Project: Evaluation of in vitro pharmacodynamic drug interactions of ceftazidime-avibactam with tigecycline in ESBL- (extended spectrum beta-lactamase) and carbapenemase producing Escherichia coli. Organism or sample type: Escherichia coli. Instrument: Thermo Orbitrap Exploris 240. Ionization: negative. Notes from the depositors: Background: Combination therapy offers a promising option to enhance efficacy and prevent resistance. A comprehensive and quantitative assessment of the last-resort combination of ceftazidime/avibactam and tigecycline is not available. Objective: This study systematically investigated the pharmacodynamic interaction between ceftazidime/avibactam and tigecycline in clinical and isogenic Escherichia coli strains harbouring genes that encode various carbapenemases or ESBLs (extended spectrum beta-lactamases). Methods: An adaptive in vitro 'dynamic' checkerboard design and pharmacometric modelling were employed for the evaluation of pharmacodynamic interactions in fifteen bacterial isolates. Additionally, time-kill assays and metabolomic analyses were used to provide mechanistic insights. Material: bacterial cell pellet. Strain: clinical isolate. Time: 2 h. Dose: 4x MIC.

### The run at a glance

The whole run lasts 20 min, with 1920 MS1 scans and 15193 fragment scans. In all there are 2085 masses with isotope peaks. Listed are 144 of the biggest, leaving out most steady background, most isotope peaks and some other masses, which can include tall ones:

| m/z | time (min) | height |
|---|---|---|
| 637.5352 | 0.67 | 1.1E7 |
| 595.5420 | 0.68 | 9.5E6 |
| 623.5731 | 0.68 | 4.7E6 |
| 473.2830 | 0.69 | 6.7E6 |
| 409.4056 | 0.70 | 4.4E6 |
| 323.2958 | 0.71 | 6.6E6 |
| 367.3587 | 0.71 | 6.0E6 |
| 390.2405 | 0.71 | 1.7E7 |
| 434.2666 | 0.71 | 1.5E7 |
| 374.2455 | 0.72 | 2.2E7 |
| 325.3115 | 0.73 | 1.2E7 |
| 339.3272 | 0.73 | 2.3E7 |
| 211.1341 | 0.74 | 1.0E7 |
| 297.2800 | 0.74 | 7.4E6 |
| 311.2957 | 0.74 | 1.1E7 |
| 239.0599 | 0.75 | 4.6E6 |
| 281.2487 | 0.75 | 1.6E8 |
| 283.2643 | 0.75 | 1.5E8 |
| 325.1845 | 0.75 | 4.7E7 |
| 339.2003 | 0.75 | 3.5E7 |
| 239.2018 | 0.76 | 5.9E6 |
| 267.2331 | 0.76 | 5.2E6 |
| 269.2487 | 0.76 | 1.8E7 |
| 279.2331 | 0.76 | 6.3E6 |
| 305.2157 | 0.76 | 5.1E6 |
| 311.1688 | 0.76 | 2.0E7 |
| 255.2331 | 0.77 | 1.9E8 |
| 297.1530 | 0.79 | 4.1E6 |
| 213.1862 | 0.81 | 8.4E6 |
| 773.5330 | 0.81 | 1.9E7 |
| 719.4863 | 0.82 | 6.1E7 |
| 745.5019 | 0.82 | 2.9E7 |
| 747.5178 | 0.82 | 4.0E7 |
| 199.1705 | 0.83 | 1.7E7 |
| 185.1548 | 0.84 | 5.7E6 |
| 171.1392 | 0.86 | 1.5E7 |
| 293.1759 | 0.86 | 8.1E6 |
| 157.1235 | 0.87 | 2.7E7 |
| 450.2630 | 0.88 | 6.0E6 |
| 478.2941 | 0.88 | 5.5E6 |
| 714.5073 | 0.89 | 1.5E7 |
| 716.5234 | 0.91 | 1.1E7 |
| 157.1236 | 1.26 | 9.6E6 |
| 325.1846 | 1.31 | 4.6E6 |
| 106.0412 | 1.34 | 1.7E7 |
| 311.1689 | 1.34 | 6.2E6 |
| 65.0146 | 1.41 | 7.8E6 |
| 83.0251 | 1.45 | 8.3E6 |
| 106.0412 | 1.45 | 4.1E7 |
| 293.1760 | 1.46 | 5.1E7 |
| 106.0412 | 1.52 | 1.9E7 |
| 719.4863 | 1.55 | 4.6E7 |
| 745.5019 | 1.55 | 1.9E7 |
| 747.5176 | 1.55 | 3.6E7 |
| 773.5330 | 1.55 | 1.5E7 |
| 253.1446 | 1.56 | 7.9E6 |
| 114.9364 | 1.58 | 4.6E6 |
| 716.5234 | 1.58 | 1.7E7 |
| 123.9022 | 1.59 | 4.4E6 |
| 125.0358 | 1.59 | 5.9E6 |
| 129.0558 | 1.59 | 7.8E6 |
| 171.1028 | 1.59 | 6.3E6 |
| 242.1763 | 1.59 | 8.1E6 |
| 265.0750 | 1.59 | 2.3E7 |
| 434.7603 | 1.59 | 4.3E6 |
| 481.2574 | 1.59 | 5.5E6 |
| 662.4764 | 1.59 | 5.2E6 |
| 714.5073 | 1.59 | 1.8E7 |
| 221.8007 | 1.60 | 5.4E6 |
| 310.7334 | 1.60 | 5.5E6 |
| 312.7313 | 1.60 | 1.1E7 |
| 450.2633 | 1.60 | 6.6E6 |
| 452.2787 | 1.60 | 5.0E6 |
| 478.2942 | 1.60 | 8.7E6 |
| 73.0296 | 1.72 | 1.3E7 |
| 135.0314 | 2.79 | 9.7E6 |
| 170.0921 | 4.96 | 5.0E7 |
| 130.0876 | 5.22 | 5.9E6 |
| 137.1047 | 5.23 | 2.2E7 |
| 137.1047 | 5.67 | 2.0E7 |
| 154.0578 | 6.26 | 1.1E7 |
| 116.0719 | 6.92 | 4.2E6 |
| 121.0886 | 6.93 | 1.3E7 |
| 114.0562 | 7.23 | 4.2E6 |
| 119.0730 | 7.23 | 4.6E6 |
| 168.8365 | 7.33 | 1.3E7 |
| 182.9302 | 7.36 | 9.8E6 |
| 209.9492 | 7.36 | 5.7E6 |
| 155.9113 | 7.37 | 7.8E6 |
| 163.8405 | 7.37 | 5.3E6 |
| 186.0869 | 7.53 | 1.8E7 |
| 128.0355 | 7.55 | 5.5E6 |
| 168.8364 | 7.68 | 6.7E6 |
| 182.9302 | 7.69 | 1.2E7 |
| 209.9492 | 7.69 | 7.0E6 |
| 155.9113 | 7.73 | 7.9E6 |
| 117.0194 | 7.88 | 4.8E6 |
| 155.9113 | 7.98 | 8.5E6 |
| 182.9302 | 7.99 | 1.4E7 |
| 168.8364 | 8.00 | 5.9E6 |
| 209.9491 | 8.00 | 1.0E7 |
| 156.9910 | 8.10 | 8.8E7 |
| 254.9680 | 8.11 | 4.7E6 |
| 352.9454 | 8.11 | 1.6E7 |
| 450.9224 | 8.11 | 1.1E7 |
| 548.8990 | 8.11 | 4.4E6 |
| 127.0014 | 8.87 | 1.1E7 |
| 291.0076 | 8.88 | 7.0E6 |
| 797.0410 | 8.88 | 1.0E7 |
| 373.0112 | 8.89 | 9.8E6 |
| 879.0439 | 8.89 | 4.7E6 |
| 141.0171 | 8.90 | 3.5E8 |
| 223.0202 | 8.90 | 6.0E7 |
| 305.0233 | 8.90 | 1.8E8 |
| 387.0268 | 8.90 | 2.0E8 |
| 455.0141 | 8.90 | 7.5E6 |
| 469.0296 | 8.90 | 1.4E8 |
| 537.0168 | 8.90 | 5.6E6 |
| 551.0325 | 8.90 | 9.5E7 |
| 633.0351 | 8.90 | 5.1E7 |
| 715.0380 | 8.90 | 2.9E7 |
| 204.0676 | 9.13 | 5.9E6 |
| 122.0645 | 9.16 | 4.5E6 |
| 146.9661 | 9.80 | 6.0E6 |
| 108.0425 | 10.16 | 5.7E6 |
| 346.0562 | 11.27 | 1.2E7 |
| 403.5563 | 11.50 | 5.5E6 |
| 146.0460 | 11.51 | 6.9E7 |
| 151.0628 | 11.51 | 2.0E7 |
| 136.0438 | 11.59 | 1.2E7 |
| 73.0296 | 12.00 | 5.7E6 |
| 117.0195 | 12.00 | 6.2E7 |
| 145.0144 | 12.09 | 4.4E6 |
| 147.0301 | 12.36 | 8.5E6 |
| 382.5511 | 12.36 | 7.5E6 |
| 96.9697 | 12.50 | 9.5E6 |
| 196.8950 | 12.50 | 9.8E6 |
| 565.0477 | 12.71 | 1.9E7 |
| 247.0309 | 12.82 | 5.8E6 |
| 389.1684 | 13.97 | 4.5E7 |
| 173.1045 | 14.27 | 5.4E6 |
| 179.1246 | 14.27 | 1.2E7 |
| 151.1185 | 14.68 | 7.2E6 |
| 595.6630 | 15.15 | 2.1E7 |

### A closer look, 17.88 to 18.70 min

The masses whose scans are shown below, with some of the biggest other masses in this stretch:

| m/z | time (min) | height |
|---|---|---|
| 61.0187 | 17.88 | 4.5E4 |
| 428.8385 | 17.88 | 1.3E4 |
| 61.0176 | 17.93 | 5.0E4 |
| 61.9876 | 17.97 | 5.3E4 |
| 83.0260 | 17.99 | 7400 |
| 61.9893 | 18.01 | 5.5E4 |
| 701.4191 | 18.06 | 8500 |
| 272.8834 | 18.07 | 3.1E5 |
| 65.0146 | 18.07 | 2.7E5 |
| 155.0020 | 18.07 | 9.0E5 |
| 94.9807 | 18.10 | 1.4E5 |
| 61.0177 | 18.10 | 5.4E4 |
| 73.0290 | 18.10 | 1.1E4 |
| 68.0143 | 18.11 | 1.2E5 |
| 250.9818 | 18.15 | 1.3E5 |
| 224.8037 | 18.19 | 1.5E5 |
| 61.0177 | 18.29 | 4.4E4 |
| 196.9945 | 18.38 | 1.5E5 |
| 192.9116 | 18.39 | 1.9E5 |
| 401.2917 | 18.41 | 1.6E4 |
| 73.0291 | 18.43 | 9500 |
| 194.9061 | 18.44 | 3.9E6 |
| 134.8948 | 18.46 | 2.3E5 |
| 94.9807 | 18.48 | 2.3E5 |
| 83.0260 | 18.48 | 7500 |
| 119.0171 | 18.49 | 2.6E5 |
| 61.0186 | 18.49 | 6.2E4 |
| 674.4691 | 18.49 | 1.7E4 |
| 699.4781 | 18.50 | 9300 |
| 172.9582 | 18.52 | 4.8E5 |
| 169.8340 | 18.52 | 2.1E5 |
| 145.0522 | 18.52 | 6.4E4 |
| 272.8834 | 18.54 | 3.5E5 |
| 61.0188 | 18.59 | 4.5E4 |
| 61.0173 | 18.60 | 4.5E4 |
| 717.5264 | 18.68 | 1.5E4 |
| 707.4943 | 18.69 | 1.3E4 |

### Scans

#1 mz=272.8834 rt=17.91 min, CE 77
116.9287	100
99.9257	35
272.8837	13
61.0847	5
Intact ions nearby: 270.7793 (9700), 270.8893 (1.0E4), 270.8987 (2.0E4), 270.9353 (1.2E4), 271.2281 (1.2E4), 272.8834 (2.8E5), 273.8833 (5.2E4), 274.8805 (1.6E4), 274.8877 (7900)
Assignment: Reads as inorganic or metal-containing ion. A better scan would help confirm this. Confidence 0.78.

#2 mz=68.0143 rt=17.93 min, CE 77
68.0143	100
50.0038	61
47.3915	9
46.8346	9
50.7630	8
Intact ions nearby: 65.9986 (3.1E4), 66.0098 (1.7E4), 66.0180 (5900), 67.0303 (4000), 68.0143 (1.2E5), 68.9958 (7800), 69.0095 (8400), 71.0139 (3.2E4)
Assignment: C3H2NO-; most likely C3H3NO as [M-H]-. No structure assigned. A better scan would help confirm this. Confidence 0.85.
Fragment ions: 68.0143 C3H2NO- (precursor); 50.0038 C3N- (H2O lost)

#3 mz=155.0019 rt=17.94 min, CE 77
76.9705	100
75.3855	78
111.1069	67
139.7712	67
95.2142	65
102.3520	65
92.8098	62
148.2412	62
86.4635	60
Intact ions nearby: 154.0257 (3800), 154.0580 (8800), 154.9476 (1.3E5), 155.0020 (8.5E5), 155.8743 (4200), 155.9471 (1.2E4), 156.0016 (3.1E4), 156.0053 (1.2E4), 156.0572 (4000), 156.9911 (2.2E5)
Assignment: The ion is C3H7O5S-. A better scan would help confirm this.

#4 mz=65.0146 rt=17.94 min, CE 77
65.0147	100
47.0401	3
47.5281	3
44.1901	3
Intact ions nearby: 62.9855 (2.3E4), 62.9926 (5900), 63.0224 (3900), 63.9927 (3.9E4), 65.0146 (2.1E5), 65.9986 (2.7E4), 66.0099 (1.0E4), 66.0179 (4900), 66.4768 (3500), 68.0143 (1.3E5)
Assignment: The ion is C3HN2-. A better scan would help confirm this.

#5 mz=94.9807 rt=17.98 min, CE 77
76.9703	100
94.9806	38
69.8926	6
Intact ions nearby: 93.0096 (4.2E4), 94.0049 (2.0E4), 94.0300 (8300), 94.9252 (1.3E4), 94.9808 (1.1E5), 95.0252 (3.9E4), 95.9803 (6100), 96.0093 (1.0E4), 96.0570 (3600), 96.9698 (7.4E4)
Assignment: The ion is CH3O3S-. A better scan would help confirm this. Confidence 0.98.
Possible structures for CH4O3S [M-H]- (probability): Methanesulfonic acid, CS(=O)(=O)O 0.26; C=S(=O)(O)O 0.06; hydroxymethanesulfinic acid, O=S(O)CO 0.03; other 0.65
Fragment ions: 94.9806 CH3O3S- (precursor); 76.9703 CHO2S- (H2O lost)

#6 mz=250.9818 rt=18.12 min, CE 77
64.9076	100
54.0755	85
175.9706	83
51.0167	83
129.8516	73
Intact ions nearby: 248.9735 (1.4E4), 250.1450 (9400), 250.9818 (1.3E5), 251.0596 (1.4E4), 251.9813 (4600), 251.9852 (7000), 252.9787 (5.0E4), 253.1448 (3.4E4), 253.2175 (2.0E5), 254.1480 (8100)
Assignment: Reads as inorganic or metal-containing ion. Confidence 0.65.

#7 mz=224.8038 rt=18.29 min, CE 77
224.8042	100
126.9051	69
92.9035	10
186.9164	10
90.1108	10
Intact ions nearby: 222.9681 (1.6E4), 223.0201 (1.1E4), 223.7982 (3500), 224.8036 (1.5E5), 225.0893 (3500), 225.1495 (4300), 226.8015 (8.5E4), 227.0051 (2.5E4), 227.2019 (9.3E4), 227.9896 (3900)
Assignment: Reads as inorganic or metal-containing ion. Confidence 0.65.

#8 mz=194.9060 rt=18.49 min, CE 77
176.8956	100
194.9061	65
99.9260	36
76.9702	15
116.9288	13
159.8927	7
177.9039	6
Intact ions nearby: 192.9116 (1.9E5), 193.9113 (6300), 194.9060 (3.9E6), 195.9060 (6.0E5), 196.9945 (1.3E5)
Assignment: Reads as inorganic or metal-containing ion. Confidence 0.80.

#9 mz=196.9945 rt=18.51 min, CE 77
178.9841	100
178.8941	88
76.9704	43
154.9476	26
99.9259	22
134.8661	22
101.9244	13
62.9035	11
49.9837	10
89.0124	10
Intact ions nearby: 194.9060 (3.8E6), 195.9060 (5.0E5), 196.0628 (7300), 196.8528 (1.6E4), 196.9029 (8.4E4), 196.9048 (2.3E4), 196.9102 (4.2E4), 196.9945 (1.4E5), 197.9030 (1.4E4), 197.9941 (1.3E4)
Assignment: Reads as inorganic or metal-containing ion. Confidence 0.80. The spectrum may be mixed.

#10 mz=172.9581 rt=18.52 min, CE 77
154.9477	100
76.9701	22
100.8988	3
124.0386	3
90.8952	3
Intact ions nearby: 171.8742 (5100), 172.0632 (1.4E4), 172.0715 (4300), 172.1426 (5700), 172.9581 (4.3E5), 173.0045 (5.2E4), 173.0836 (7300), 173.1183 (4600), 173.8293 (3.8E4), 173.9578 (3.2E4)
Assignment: Reads as inorganic or metal-containing ion. Confidence 0.65.

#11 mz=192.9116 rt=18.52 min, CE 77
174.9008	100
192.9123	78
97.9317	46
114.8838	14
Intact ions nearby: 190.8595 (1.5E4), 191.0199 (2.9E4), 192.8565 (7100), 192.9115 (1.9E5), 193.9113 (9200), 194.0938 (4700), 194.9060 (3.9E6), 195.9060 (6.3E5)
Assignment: Reads as inorganic or metal-containing ion. A better scan would help confirm this. Confidence 0.78.

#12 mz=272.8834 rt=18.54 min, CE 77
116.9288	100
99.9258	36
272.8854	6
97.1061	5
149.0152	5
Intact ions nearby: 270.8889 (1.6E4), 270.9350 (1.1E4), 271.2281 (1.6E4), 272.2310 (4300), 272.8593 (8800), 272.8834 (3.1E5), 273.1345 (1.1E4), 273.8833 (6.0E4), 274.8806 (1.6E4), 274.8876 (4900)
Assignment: Reads as inorganic or metal-containing ion. Confidence 0.65.

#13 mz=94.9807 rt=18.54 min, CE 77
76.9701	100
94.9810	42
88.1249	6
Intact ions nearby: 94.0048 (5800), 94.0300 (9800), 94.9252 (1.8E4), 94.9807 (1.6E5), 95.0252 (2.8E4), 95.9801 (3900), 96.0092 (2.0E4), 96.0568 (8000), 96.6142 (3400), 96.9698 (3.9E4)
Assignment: The ion is CH3O3S-. A better scan would help confirm this. Confidence 0.90.
Possible structures for CH4O3S [M-H]- (probability): Methanesulfonic acid, CS(=O)(=O)O 0.23; C=S(=O)(O)O 0.03; other 0.74
Fragment ions: 94.9810 CH3O3S- (precursor); 76.9701 CHO2S- (H2O lost)

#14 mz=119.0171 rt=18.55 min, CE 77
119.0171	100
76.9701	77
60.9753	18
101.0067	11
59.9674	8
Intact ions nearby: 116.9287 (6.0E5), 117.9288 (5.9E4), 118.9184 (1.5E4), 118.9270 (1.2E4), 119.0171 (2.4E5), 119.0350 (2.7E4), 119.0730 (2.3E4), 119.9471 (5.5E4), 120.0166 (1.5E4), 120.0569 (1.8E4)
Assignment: Ion formula probably C4H7O2S-. Confidence 0.51.
Fragment ions: 119.0171 C4H7O2S- (precursor); 101.0067 C4H5OS- (H2O lost); 76.9701 CHO2S- (C3H6 lost); 60.9753 CHOS- (C3H6O lost)

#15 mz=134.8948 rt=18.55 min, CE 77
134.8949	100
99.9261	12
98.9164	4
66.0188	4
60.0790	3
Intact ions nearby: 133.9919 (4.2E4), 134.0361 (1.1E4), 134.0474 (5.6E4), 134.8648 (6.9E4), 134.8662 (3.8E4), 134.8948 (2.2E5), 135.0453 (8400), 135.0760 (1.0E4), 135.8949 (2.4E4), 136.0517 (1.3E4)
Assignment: Reads as inorganic or metal-containing ion. A better scan would help confirm this. Confidence 0.78.

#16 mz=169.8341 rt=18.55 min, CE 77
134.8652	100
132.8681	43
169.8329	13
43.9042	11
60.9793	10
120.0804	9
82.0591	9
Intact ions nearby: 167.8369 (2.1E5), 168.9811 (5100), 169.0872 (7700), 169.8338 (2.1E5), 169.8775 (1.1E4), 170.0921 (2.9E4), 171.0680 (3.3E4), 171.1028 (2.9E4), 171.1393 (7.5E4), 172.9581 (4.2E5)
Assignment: Reads as inorganic or metal-containing ion. Confidence 0.65.

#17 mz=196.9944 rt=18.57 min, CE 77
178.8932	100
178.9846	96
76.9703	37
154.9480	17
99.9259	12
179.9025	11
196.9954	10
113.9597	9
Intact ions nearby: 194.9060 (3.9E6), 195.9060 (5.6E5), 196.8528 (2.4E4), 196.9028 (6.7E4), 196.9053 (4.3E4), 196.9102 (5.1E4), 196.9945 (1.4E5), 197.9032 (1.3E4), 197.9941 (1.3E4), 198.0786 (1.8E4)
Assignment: Reads as inorganic or metal-containing ion. Confidence 0.80. The spectrum may be mixed.

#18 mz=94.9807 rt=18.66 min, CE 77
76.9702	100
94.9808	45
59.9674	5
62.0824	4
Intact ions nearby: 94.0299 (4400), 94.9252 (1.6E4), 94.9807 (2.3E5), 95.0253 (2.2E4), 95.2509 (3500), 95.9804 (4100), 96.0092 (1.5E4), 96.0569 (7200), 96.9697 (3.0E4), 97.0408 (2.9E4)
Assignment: The ion is CH3O3S-. A better scan would help confirm this. Confidence 0.93.
Possible structures for CH4O3S [M-H]- (probability): Methanesulfonic acid, CS(=O)(=O)O 0.26; C=S(=O)(O)O 0.03; other 0.71
Fragment ions: 94.9808 CH3O3S- (precursor); 76.9702 CHO2S- (H2O lost)

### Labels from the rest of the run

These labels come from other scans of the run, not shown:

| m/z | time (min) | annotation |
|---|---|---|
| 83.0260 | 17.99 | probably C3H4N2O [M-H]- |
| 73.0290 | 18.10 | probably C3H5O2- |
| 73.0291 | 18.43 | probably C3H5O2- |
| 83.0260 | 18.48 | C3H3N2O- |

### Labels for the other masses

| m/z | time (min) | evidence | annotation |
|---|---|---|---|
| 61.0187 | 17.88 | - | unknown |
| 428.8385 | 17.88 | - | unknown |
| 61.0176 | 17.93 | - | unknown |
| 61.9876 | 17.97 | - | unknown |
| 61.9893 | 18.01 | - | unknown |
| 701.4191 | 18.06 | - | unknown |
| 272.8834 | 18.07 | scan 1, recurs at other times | probably an inorganic or metal-containing ion (perhaps background, or a peak's tail) |
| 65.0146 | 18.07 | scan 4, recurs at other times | probably C3HN2- (perhaps background, or a peak's tail) |
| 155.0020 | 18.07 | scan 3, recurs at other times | probably C3H7O5S- (perhaps background, or a peak's tail) |
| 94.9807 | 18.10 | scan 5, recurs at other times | probably CH3O3S- (perhaps background, or a peak's tail) |
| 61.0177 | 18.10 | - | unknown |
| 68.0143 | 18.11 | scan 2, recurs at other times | probably C3H3NO [M-H]- (perhaps background, or a peak's tail) |
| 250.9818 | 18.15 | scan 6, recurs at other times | probably an inorganic or metal-containing ion (perhaps background, or a peak's tail) |
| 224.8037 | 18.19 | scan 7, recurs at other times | probably an inorganic or metal-containing ion (perhaps background, or a peak's tail) |
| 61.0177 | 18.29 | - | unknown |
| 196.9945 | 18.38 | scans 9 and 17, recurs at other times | probably an inorganic or metal-containing ion (perhaps background, or a peak's tail) |
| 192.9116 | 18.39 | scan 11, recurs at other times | probably an inorganic or metal-containing ion (perhaps background, or a peak's tail) |
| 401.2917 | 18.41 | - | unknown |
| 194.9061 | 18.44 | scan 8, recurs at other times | probably an inorganic or metal-containing ion (perhaps background, or a peak's tail) |
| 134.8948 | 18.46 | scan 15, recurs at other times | probably an inorganic or metal-containing ion (perhaps background, or a peak's tail) |
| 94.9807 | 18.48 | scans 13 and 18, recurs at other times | probably CH3O3S- (perhaps background, or a peak's tail) |
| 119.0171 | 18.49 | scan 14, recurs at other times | tentatively C4H7O2S- (perhaps background, or a peak's tail) |
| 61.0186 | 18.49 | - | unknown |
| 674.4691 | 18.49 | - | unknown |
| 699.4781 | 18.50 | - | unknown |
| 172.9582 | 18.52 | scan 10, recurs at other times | probably an inorganic or metal-containing ion (perhaps background, or a peak's tail) |
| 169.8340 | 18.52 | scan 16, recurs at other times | probably an inorganic or metal-containing ion (perhaps background, or a peak's tail) |
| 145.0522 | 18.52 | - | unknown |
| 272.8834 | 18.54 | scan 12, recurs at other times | probably an inorganic or metal-containing ion (perhaps background, or a peak's tail) |
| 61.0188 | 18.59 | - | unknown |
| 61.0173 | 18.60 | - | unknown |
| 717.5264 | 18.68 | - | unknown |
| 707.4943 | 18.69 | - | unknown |